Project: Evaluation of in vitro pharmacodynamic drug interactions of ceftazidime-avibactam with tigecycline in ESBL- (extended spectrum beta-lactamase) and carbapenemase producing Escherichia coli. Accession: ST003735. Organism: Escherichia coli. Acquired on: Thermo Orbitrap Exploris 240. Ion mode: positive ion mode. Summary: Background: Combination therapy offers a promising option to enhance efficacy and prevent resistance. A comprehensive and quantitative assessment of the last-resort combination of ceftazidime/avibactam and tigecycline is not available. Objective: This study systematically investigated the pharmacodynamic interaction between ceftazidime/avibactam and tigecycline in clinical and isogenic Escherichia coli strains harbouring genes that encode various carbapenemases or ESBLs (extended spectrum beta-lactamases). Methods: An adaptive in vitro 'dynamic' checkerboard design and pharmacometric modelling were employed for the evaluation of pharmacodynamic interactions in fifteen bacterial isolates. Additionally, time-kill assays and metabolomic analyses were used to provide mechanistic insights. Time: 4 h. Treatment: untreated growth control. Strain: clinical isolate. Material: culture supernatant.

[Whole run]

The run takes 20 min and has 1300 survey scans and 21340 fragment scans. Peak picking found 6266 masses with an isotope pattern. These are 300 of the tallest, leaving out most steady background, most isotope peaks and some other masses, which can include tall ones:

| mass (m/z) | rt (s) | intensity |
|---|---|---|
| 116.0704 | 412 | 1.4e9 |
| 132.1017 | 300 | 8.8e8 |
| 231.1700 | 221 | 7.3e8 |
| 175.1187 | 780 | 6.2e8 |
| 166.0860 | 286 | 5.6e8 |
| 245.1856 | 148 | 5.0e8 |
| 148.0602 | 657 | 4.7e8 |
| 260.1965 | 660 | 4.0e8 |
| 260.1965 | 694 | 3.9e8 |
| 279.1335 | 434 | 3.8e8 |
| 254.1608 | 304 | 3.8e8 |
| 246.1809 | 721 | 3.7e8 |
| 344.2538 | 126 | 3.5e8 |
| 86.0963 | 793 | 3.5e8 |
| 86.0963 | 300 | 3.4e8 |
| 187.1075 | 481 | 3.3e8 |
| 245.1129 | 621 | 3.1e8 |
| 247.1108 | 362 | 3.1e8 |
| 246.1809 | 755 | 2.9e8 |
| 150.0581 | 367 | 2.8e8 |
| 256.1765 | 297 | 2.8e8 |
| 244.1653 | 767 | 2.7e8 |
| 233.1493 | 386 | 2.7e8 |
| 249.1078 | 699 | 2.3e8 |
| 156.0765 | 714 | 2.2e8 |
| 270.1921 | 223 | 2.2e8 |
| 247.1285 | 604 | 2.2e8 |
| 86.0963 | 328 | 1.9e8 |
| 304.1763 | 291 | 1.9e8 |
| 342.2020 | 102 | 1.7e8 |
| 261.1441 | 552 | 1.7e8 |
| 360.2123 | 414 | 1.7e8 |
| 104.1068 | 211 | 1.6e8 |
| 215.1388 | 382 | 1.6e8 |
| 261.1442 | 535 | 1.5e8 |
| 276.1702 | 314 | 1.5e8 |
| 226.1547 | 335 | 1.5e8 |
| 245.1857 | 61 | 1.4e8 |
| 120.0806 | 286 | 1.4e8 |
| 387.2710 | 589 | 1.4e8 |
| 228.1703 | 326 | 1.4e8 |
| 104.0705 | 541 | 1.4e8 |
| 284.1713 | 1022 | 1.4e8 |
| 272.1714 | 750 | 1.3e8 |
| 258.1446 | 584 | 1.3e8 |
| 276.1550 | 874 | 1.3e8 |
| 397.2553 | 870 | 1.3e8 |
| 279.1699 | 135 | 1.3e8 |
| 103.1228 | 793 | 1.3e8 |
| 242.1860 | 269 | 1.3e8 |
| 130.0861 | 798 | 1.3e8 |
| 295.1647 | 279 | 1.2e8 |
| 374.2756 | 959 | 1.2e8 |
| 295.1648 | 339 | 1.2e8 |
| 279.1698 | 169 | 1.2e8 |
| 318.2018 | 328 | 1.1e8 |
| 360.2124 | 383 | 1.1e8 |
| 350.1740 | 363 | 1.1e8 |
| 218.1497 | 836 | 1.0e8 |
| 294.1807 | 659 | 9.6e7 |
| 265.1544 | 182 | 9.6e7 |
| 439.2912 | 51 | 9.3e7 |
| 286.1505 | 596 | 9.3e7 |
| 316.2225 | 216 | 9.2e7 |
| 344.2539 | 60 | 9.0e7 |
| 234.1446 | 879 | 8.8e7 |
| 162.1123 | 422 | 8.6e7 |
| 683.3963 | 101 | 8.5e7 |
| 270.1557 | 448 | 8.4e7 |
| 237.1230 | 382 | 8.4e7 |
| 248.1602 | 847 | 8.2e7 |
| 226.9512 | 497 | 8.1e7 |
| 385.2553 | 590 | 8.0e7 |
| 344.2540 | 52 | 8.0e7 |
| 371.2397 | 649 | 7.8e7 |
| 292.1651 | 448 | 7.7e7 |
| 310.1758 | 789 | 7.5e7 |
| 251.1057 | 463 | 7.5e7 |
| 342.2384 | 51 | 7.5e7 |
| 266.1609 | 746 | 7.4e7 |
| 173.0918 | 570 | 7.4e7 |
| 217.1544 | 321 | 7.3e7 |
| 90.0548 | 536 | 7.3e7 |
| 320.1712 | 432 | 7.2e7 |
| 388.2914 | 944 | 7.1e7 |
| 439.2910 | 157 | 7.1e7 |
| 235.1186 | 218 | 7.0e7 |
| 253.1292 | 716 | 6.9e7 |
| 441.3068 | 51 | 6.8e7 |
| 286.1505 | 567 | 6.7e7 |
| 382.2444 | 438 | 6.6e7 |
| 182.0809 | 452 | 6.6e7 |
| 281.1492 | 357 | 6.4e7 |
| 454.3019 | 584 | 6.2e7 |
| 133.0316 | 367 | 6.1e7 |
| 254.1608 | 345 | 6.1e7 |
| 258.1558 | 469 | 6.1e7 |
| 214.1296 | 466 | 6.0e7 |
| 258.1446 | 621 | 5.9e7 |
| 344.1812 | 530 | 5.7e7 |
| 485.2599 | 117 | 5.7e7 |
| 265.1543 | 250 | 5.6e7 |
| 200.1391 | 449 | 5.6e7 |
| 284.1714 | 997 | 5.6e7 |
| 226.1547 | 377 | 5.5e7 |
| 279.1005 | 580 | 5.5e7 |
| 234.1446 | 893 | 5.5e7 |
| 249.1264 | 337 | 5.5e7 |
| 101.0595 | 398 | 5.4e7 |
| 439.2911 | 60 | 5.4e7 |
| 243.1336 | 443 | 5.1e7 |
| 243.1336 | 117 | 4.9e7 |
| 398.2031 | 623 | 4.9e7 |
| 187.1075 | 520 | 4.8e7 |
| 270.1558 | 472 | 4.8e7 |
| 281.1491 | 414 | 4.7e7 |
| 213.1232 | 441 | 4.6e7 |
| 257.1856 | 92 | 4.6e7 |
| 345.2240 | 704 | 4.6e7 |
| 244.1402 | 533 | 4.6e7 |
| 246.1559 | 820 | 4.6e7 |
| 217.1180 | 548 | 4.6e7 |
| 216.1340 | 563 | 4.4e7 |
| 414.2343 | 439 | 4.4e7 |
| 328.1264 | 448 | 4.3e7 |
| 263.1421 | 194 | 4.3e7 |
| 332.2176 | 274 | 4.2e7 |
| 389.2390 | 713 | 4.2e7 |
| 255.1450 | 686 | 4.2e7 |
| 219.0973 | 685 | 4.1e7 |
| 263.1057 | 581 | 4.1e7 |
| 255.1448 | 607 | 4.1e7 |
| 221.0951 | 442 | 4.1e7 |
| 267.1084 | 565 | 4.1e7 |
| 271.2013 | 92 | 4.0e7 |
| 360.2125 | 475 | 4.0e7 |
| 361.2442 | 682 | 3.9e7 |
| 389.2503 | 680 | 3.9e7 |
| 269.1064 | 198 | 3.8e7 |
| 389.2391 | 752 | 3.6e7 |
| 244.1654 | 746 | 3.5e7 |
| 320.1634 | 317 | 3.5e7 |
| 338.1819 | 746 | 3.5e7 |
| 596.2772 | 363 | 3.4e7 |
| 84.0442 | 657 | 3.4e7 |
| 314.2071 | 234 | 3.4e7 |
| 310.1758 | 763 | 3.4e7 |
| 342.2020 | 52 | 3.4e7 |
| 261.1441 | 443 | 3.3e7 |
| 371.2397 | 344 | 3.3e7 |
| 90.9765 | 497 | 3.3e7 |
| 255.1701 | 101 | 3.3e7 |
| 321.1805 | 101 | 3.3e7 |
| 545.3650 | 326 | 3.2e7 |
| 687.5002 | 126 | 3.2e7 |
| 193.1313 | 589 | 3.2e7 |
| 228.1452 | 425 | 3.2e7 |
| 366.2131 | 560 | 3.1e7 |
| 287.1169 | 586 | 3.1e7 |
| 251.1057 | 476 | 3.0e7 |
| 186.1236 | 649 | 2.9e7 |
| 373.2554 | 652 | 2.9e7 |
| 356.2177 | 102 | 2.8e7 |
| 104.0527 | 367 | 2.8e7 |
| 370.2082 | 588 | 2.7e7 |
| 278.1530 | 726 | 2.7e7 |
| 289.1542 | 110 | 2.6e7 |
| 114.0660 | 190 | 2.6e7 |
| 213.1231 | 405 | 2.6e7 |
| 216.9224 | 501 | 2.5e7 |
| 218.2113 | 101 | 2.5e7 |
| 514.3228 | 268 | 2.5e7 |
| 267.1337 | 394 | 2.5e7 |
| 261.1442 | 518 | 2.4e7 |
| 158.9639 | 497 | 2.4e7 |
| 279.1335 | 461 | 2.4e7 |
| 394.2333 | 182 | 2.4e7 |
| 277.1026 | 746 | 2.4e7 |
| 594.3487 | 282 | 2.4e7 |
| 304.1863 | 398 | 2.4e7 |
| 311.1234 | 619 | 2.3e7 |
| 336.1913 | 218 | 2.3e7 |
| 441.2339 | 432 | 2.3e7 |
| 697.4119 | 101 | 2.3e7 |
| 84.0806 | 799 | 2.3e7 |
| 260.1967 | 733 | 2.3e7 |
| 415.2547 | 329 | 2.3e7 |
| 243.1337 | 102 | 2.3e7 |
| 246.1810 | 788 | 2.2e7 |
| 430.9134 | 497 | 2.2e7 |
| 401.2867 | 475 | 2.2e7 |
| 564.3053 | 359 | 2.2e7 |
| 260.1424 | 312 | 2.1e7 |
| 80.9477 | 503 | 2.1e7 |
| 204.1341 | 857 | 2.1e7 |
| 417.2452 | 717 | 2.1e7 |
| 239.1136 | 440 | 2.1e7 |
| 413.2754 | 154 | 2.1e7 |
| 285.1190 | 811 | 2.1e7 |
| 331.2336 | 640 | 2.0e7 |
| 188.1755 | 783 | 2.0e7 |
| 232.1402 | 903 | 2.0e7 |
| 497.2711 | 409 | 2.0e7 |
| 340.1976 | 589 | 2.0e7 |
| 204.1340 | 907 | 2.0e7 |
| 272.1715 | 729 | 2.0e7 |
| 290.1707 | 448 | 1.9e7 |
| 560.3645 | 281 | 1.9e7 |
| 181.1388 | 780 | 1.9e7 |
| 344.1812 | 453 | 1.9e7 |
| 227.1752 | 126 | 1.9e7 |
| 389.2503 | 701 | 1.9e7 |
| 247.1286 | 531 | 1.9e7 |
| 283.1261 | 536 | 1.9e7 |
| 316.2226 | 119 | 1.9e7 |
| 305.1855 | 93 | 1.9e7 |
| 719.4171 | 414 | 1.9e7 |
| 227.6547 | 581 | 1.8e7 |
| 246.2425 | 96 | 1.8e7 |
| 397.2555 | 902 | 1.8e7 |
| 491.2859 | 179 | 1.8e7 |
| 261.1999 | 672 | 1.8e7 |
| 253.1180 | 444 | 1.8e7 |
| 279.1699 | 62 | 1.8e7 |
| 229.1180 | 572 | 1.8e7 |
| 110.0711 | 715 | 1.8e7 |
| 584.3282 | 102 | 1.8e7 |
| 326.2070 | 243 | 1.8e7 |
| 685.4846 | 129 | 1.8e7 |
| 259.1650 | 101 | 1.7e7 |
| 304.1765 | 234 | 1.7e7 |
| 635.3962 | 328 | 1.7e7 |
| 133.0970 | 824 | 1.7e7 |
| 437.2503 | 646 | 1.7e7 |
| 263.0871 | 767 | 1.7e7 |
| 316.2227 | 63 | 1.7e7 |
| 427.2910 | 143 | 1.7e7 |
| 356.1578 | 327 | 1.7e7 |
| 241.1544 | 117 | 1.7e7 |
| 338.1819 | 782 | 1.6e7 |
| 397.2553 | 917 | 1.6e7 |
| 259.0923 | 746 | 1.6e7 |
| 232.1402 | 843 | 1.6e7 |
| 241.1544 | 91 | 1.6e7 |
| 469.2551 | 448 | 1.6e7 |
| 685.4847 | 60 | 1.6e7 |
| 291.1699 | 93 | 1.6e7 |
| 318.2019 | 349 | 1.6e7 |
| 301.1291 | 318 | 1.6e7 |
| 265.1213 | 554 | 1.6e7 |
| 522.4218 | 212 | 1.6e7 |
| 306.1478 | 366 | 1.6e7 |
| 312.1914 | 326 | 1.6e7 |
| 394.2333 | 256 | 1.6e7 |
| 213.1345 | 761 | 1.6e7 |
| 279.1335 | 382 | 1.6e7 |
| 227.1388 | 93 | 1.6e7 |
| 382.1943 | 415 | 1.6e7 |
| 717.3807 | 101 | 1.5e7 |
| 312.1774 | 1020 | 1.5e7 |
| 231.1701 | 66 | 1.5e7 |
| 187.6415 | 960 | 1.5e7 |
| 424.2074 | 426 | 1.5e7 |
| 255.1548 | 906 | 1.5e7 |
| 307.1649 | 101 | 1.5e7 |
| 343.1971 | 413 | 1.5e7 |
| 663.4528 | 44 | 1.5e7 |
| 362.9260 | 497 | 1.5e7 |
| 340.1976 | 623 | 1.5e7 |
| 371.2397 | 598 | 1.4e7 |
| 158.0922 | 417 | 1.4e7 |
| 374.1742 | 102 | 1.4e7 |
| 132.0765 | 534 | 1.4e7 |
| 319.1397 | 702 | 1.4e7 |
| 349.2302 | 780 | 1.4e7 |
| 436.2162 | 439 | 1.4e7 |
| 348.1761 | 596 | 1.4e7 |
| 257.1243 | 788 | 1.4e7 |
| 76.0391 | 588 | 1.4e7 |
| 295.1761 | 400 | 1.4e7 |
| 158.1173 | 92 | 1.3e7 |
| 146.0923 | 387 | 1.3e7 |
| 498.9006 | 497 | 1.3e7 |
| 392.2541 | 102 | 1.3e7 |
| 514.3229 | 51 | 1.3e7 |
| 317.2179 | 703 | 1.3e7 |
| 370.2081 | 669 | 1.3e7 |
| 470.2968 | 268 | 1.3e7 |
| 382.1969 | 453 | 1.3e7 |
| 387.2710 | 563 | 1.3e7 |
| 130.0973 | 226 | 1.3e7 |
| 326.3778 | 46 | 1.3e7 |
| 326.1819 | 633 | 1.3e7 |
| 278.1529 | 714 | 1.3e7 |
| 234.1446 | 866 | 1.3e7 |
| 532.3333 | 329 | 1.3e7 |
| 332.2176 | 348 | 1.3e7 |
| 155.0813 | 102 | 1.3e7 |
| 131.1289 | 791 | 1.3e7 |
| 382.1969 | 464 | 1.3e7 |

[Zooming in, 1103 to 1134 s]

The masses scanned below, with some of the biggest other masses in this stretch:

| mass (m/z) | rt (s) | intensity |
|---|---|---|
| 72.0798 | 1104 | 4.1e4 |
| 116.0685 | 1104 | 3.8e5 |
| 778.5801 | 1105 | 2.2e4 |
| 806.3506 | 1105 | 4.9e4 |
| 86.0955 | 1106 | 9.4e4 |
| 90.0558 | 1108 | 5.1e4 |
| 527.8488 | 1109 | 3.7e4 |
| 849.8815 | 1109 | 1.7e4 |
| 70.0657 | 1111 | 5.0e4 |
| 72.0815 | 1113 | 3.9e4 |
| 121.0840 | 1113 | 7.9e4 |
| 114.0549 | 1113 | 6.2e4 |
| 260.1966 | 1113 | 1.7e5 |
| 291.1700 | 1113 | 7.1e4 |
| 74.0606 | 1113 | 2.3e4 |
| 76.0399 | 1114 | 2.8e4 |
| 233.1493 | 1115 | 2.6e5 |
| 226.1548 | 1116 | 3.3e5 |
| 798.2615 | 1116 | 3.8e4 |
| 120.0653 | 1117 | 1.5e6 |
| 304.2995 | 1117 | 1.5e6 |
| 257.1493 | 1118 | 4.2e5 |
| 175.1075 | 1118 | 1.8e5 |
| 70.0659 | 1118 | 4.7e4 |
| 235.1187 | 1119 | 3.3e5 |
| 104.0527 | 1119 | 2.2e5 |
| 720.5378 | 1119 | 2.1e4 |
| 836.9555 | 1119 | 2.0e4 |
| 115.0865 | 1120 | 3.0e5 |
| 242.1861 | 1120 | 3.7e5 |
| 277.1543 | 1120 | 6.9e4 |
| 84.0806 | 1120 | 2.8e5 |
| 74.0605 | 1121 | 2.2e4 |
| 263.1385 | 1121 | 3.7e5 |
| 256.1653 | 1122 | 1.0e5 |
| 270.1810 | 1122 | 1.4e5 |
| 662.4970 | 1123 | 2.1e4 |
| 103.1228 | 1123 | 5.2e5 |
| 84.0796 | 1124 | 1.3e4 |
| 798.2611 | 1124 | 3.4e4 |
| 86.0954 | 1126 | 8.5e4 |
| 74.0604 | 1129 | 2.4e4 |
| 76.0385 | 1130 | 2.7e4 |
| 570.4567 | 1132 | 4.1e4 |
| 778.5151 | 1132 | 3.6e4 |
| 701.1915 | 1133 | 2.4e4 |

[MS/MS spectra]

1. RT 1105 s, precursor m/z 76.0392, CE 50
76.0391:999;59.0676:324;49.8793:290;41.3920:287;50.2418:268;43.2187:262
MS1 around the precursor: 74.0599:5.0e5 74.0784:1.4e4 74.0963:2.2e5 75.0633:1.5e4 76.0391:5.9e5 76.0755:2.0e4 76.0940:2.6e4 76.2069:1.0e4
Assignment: Tentative composition C2H6NO2+. This scan alone may not settle the call.

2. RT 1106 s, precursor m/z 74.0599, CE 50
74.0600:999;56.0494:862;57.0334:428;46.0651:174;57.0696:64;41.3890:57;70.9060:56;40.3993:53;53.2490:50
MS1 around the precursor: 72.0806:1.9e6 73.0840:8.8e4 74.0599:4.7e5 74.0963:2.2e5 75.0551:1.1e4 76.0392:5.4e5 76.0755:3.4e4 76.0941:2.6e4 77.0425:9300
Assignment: C3H8NO+; most likely C3H7NO as [M+H]+. No structure assigned. (p = 0.89).
Assigned peaks: 74.0600 C3H8NO+ (precursor); 57.0334 C3H5O+ loss of NH3; 56.0494 C3H6N+ loss of H2O; 46.0651 C2H8N+ loss of CO
Structure candidates for C3H7NO [M+H]+, most likely first: Aminoacetone, CC(=O)CN 0.39; Propanamide, CCC(N)=O 0.09; 2-aminoprop-2-en-1-ol, C=C(N)CO 0.03; other 0.49

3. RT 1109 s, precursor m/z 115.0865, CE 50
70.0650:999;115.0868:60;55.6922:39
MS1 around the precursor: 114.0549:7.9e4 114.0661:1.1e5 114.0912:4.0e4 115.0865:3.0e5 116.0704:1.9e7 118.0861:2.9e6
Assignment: Composition C5H11N2O+; not identified further. (p = 0.98). Class: Carboxylic acids and derivatives. This scan alone may not settle the call.
Assigned peaks: 115.0868 C5H11N2O+ (precursor); 70.0650 C4H8N+ loss of CH3NO
Structure candidates, most likely first: 3-aminopiperidin-2-one, NC1CCCNC1=O as [M+H]+ 0.31; Ornithine, NCCCC(N)C(=O)O as [M+H-H2O]+ 0.25; prolinamide, NC(=O)C1CCCN1 as [M+H]+ 0.06; other 0.38

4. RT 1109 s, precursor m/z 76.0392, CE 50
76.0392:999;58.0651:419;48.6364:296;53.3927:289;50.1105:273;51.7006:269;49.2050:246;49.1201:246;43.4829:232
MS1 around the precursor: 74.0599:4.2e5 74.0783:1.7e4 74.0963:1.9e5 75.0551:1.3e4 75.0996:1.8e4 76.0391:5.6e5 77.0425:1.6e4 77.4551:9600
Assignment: Tentative composition C2H6NO2+. This scan alone may not settle the call. Much of the strong signal is not assigned to this ion.

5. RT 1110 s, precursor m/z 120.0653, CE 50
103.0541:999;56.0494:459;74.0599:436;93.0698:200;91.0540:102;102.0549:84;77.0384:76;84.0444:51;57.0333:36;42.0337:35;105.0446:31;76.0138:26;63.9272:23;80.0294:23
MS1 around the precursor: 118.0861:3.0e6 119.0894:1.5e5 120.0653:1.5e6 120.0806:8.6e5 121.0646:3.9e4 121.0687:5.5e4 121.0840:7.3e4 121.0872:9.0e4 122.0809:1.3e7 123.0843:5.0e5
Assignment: Composition C4H10NO3+; not identified further.

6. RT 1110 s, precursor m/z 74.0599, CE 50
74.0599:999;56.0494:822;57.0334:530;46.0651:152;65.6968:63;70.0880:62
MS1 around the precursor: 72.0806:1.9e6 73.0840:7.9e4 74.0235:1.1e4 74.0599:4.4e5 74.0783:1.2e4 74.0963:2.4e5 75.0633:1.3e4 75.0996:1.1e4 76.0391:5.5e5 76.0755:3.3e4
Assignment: C3H8NO+; most likely C3H7NO as [M+H]+. No structure assigned. (p = 0.89).
Assigned peaks: 74.0599 C3H8NO+ (precursor); 57.0334 C3H5O+ loss of NH3; 56.0494 C3H6N+ loss of H2O; 46.0651 C2H8N+ loss of CO
Structure candidates for C3H7NO [M+H]+, most likely first: Aminoacetone, CC(=O)CN 0.39; Propanamide, CCC(N)=O 0.09; 2-aminoprop-2-en-1-ol, C=C(N)CO 0.03; other 0.49

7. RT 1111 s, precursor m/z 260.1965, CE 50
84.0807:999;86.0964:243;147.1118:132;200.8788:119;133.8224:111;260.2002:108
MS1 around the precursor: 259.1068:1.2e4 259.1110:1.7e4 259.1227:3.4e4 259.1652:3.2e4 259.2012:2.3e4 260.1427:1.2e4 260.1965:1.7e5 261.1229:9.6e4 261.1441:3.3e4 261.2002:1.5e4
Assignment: C12H26N3O3+; most likely C12H25N3O3 as [M+H]+. No structure assigned. (p = 0.82). Class: Carboxylic acids and derivatives.
Assigned peaks: 147.1118 C6H15N2O2+; 86.0964 C5H12N+; 84.0807 C5H10N+
Structure candidates for C12H25N3O3 [M+H]+, most likely first: H-Lys-Leu-OH, CC(C)CC(NC(=O)C(N)CCCCN)C(=O)O 0.29; leucyllysine, CC(C)CC(N)C(=O)NC(CCCCN)C(=O)O 0.05; other 0.66

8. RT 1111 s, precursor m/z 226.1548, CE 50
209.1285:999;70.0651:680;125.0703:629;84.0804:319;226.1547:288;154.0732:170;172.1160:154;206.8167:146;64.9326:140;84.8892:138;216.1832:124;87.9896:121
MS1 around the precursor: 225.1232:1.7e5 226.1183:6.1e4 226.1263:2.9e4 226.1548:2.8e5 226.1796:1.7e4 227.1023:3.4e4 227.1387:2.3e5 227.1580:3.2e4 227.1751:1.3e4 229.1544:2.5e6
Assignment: C11H20N3O2+; most likely C11H19N3O2 as [M+H]+. No structure assigned. (p = 0.80).
Assigned peaks: 226.1547 C11H20N3O2+ (precursor); 209.1285 C11H17N2O2+ loss of NH3; 154.0732 C7H10N2O2+•; 125.0703 C6H9N2O+; 84.0804 C5H10N+; 70.0651 C4H8N+

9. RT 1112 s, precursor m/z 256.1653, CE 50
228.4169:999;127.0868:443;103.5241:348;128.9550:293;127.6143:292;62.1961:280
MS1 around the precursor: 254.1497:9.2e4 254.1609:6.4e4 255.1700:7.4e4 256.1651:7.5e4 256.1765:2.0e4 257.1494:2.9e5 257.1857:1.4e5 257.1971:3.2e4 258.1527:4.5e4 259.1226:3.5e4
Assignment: Composition C12H22N3O3+; not identified further. This scan alone may not settle the call. Much of the strong signal is not assigned to this ion.

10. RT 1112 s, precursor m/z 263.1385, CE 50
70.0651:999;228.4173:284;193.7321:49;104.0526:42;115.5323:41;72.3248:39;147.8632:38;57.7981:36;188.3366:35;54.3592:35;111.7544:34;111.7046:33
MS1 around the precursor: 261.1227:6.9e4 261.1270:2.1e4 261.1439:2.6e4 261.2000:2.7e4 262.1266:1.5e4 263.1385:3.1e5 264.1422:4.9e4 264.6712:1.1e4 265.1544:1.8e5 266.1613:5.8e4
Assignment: Tentative composition C14H19N2O3+. (p = 0.51).
Assigned peaks: 70.0651 C4H8N+
Structure candidates for C14H18N2O3 [M+H]+, most likely first: Prolylyphenylalanine, O=C(O)C(Cc1ccccc1)NC(=O)C1CCCN1 0.22; other 0.78

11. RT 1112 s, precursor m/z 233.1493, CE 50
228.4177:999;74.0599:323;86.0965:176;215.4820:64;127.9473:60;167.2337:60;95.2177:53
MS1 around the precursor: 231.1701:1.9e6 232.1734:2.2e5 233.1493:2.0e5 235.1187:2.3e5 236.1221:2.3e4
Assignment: C10H21N2O4+; most likely C10H20N2O4 as [M+H]+. No structure assigned. Much of the strong signal is not assigned to this ion.

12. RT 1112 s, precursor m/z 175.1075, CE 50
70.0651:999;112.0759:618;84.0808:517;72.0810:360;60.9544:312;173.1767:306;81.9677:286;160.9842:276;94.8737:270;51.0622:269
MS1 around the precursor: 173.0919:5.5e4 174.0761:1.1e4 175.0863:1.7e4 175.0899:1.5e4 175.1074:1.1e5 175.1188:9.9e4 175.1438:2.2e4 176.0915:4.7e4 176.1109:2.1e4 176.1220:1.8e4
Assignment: C7H15N2O3+; most likely C7H14N2O3 as [M+H]+. No structure assigned. This scan alone may not settle the call. (p = 0.70) The spectrum may be mixed.
Assigned peaks: 112.0759 C6H10NO+ loss of CH5NO2; 84.0808 C5H10N+ loss of C2H5NO3; 72.0810 C4H10N+; 70.0651 C4H8N+

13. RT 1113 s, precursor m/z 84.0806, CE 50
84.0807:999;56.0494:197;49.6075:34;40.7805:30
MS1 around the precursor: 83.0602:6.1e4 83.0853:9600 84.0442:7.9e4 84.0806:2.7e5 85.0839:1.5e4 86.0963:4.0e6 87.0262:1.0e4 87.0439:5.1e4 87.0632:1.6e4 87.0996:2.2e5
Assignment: C5H10N+; most likely C5H9N as [M+H]+. No structure assigned. This scan alone may not settle the call. (p = 0.78).
Assigned peaks: 84.0807 C5H10N+ (precursor); 56.0494 C3H6N+ loss of C2H4
Structure candidates for C5H9N [M+H]+, most likely first: Pentanenitrile, CCCCC#N 0.13; other 0.87

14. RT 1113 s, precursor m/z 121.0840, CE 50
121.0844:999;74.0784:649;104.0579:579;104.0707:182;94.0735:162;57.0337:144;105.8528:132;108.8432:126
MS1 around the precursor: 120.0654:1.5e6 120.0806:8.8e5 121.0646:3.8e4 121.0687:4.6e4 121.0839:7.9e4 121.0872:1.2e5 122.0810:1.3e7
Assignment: Composition C8H10N+; not identified further. What was isolated is the M+1 isotope of that ion. The spectrum may be mixed.

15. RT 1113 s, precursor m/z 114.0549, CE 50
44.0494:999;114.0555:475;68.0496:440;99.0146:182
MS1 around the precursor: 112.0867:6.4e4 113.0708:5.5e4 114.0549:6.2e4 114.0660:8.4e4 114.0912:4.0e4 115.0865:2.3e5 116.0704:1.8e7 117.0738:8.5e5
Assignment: C5H8NO2+; most likely C5H7NO2 as [M+H]+. No structure assigned. (p = 0.77) The spectrum may be mixed.
Assigned peaks: 114.0555 C5H8NO2+ (precursor); 68.0496 C4H6N+ loss of CH2O2; 44.0494 C2H6N+ loss of C3H2O2
Structure candidates for C5H7NO2 [M+H]+, most likely first: 3,4-Dihydro-2H-pyrrole-5-carboxylic acid, O=C(O)C1=NCCC1 0.05; Propargylglycine, C#CCC(N)C(=O)O 0.05; Acetic acid, 2-(prop-2-ynylamino)-, C#CCNCC(=O)O 0.04; other 0.86

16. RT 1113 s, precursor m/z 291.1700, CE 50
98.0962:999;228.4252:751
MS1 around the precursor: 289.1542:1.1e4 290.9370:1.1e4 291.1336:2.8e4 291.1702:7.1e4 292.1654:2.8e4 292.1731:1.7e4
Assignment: [M+H]+ of C16H22N2O3; best candidate, uncertain: ethyl piperidinoacetylaminobenzoate, CCOC(=O)c1ccc(NC(=O)CN2CCCCC2)cc1. This scan alone may not settle the call. (p = 0.59).
Assigned peaks: 98.0962 C6H12N+
Structure candidates for C16H22N2O3 [M+H]+, most likely first: ethyl piperidinoacetylaminobenzoate, CCOC(=O)c1ccc(NC(=O)CN2CCCCC2)cc1 0.59; other 0.41

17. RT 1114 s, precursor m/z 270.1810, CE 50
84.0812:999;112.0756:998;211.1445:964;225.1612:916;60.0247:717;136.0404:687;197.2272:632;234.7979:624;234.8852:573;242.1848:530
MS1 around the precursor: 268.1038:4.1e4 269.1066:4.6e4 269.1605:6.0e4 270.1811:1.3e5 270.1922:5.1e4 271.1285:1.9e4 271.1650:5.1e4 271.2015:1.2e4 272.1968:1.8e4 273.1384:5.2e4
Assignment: Composition C13H24N3O3+; not identified further. This scan alone may not settle the call.

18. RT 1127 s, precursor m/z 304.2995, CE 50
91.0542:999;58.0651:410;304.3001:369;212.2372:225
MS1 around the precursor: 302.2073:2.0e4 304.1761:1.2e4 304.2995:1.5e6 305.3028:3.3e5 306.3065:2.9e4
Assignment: Composition C21H38N+; not identified further. (p = 1.00).
Assigned peaks: 304.3001 C21H38N+ (precursor); 212.2372 C14H30N+ loss of C7H8; 91.0542 C7H7+; 58.0651 C3H8N+

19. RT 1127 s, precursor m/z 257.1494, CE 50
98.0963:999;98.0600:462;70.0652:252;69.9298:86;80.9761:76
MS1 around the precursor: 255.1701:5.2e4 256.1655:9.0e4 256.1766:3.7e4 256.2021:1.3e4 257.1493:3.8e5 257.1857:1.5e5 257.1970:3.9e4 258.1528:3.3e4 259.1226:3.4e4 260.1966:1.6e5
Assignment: Composition C12H21N2O4+; not identified further. (p = 0.90).
Assigned peaks: 98.0963 C6H12N+; 98.0600 C5H8NO+; 70.0652 C4H8N+

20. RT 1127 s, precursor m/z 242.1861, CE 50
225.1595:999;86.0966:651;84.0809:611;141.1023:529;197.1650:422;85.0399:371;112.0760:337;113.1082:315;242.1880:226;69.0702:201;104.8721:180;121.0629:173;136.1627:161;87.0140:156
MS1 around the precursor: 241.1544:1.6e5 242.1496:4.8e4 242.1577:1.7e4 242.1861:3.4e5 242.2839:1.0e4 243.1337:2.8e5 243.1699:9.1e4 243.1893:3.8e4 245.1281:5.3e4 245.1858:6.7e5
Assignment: C12H24N3O2+; most likely C12H23N3O2 as [M+H]+. No structure assigned. (p = 0.73).
Assigned peaks: 242.1880 C12H24N3O2+ (precursor); 225.1595 C12H21N2O2+ loss of NH3; 197.1650 C11H21N2O+ loss of CH3NO; 141.1023 C7H13N2O+; 121.0629 C6H7N3+•; 113.1082 C6H13N2+; 112.0760 C6H10NO+; 86.0966 C5H12N+; 85.0399 C3H5N2O+; 84.0809 C5H10N+; 69.0702 C5H9+
Structure candidates for C12H23N3O2 [M+H]+, most likely first: 3-(4-aminobutyl)-6-(2-methylpropyl)piperazine-2,5-dione, CC(C)CC1NC(=O)C(CCCCN)NC1=O 0.34; 3-(4-aminobutyl)-6-[(2S)-butan-2-yl]piperazine-2,5-dione, CCC(C)C1NC(=O)C(CCCCN)NC1=O (in silico) 0.12; other 0.54

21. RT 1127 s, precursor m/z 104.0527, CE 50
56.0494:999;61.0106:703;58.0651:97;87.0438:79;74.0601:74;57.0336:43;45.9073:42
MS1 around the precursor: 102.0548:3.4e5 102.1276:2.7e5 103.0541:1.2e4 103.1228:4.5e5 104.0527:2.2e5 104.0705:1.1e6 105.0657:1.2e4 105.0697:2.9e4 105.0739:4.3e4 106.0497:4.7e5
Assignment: Composition C4H10NS+; not identified further. May be an in-source fragment. (p = 1.00).
Assigned peaks: 61.0106 C2H5S+ loss of C2H5N; 58.0651 C3H8N+ loss of CH2S; 56.0494 C3H6N+ loss of CH4S

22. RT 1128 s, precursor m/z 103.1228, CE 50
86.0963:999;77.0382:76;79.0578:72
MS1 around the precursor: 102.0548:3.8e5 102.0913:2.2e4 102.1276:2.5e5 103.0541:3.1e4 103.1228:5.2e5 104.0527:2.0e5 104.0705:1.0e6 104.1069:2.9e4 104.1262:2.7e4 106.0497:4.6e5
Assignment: C5H15N2+; most likely C5H14N2 as [M+H]+. No structure assigned. (p = 0.90).
Assigned peaks: 86.0963 C5H12N+ loss of NH3
Structure candidates for C5H14N2 [M+H]+, most likely first: Dimethylaminopropylamine, CN(C)CCCN 0.32; Cadaverine, NCCCCCN 0.07; other 0.61

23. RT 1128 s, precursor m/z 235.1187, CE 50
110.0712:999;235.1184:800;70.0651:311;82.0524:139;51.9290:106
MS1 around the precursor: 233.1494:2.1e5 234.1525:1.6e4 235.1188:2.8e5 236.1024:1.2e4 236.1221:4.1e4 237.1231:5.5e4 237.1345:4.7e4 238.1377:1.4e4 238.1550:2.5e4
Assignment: C11H14N4O2, seen as [M+H]+; assigned to Cyclo(his-pro), O=C1C(Cc2cnc[nH]2)N=C(O)C2CCCN12. (p = 0.96). Class: Carboxylic acids and derivatives.
Assigned peaks: 235.1184 C11H15N4O2+ (precursor); 110.0712 C5H8N3+ histidine immonium; 70.0651 C4H8N+ pyrrolinium (proline/pyrrolidine immonium)
Structure candidates for C11H14N4O2 [M+H]+, most likely first: Cyclo(his-pro), O=C1C(Cc2cnc[nH]2)N=C(O)C2CCCN12 0.96; other 0.04

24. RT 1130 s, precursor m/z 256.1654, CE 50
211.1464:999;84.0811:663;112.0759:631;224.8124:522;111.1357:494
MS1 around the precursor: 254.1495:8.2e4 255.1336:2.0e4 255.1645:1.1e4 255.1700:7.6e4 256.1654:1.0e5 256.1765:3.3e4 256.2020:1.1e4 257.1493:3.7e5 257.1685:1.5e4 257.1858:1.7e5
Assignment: Composition C12H22N3O3+; not identified further. This scan alone may not settle the call. Much of the strong signal is not assigned to this ion.

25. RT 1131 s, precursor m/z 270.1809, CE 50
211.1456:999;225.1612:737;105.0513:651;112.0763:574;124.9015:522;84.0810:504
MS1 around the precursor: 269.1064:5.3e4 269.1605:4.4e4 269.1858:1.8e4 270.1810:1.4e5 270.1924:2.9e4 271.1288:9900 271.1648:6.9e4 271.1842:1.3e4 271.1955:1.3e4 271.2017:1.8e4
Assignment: Composition C13H24N3O3+; not identified further. This scan alone may not settle the call.

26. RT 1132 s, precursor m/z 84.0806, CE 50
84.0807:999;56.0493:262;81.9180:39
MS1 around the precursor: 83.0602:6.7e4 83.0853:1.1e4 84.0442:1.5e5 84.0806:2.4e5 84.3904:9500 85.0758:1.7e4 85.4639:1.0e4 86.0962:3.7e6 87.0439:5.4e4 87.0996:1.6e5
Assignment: Composition C5H10N+; not identified further. This scan alone may not settle the call. (p = 0.98).
Assigned peaks: 84.0807 C5H10N+ (precursor); 56.0493 C3H6N+ loss of C2H4
Structure candidates for C5H9N [M+H]+, most likely first: Pentanenitrile, CCCCC#N 0.13; 2-Methylbutyronitrile, CCC(C)C#N 0.04; other 0.83

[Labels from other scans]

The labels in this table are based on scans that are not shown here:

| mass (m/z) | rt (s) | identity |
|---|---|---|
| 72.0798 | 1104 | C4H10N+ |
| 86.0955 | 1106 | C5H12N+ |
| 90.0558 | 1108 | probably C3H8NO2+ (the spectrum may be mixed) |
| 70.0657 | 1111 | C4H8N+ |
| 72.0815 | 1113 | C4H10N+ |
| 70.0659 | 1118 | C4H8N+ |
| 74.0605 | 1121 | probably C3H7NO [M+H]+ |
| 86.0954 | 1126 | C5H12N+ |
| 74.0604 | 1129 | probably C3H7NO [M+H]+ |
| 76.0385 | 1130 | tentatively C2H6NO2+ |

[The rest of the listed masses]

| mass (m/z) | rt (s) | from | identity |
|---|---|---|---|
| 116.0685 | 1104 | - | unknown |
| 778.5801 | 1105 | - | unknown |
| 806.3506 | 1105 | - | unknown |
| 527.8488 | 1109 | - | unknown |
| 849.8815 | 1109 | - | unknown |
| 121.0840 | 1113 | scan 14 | perhaps an isotope peak of C8H10N+ |
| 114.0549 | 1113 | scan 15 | probably C5H7NO2 [M+H]+ (the spectrum may be mixed) |
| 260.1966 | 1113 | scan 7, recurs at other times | probably C12H25N3O3 [M+H]+ (perhaps background, or a peak's tail) |
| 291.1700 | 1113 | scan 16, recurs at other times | tentatively ethyl piperidinoacetylaminobenzoate, C16H22N2O3 [M+H]+ (perhaps background, or a peak's tail) |
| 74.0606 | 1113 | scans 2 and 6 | probably C3H7NO [M+H]+ |
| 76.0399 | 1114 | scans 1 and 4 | tentatively C2H6NO2+ |
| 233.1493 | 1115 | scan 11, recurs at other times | probably C10H20N2O4 [M+H]+ (the spectrum may be mixed) (perhaps background, or a peak's tail) |
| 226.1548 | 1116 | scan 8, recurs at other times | probably C11H19N3O2 [M+H]+ (perhaps background, or a peak's tail) |
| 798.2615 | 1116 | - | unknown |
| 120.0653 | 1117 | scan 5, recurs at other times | probably C4H10NO3+ (perhaps background, or a peak's tail) |
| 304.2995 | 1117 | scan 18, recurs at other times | C21H38N+ (perhaps background, or a peak's tail) |
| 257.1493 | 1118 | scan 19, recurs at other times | C12H21N2O4+ (perhaps background, or a peak's tail) |
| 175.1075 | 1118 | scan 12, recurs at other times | probably C7H14N2O3 [M+H]+ (the spectrum may be mixed) (perhaps background, or a peak's tail) |
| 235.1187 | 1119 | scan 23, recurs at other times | Cyclo(his-pro), C11H14N4O2 [M+H]+ (perhaps background, or a peak's tail) |
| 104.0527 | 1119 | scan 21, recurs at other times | C4H10NS+ (perhaps background, or a peak's tail) |
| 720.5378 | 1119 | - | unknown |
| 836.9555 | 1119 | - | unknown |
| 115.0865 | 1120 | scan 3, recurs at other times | probably C5H11N2O+ (perhaps background, or a peak's tail) |
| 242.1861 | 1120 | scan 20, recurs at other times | probably C12H23N3O2 [M+H]+ (perhaps background, or a peak's tail) |
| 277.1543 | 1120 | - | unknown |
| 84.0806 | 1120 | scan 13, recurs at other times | probably C5H9N [M+H]+ (perhaps background, or a peak's tail) |
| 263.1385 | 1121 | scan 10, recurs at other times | tentatively C14H19N2O3+ (perhaps background, or a peak's tail) |
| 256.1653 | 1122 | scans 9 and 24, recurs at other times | probably C12H22N3O3+ (the spectrum may be mixed) (perhaps background, or a peak's tail) |
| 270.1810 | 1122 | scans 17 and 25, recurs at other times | probably C13H24N3O3+ (perhaps background, or a peak's tail) |
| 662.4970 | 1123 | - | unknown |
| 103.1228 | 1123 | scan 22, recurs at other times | probably C5H14N2 [M+H]+ (perhaps background, or a peak's tail) |
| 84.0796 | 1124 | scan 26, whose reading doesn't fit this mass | unknown |
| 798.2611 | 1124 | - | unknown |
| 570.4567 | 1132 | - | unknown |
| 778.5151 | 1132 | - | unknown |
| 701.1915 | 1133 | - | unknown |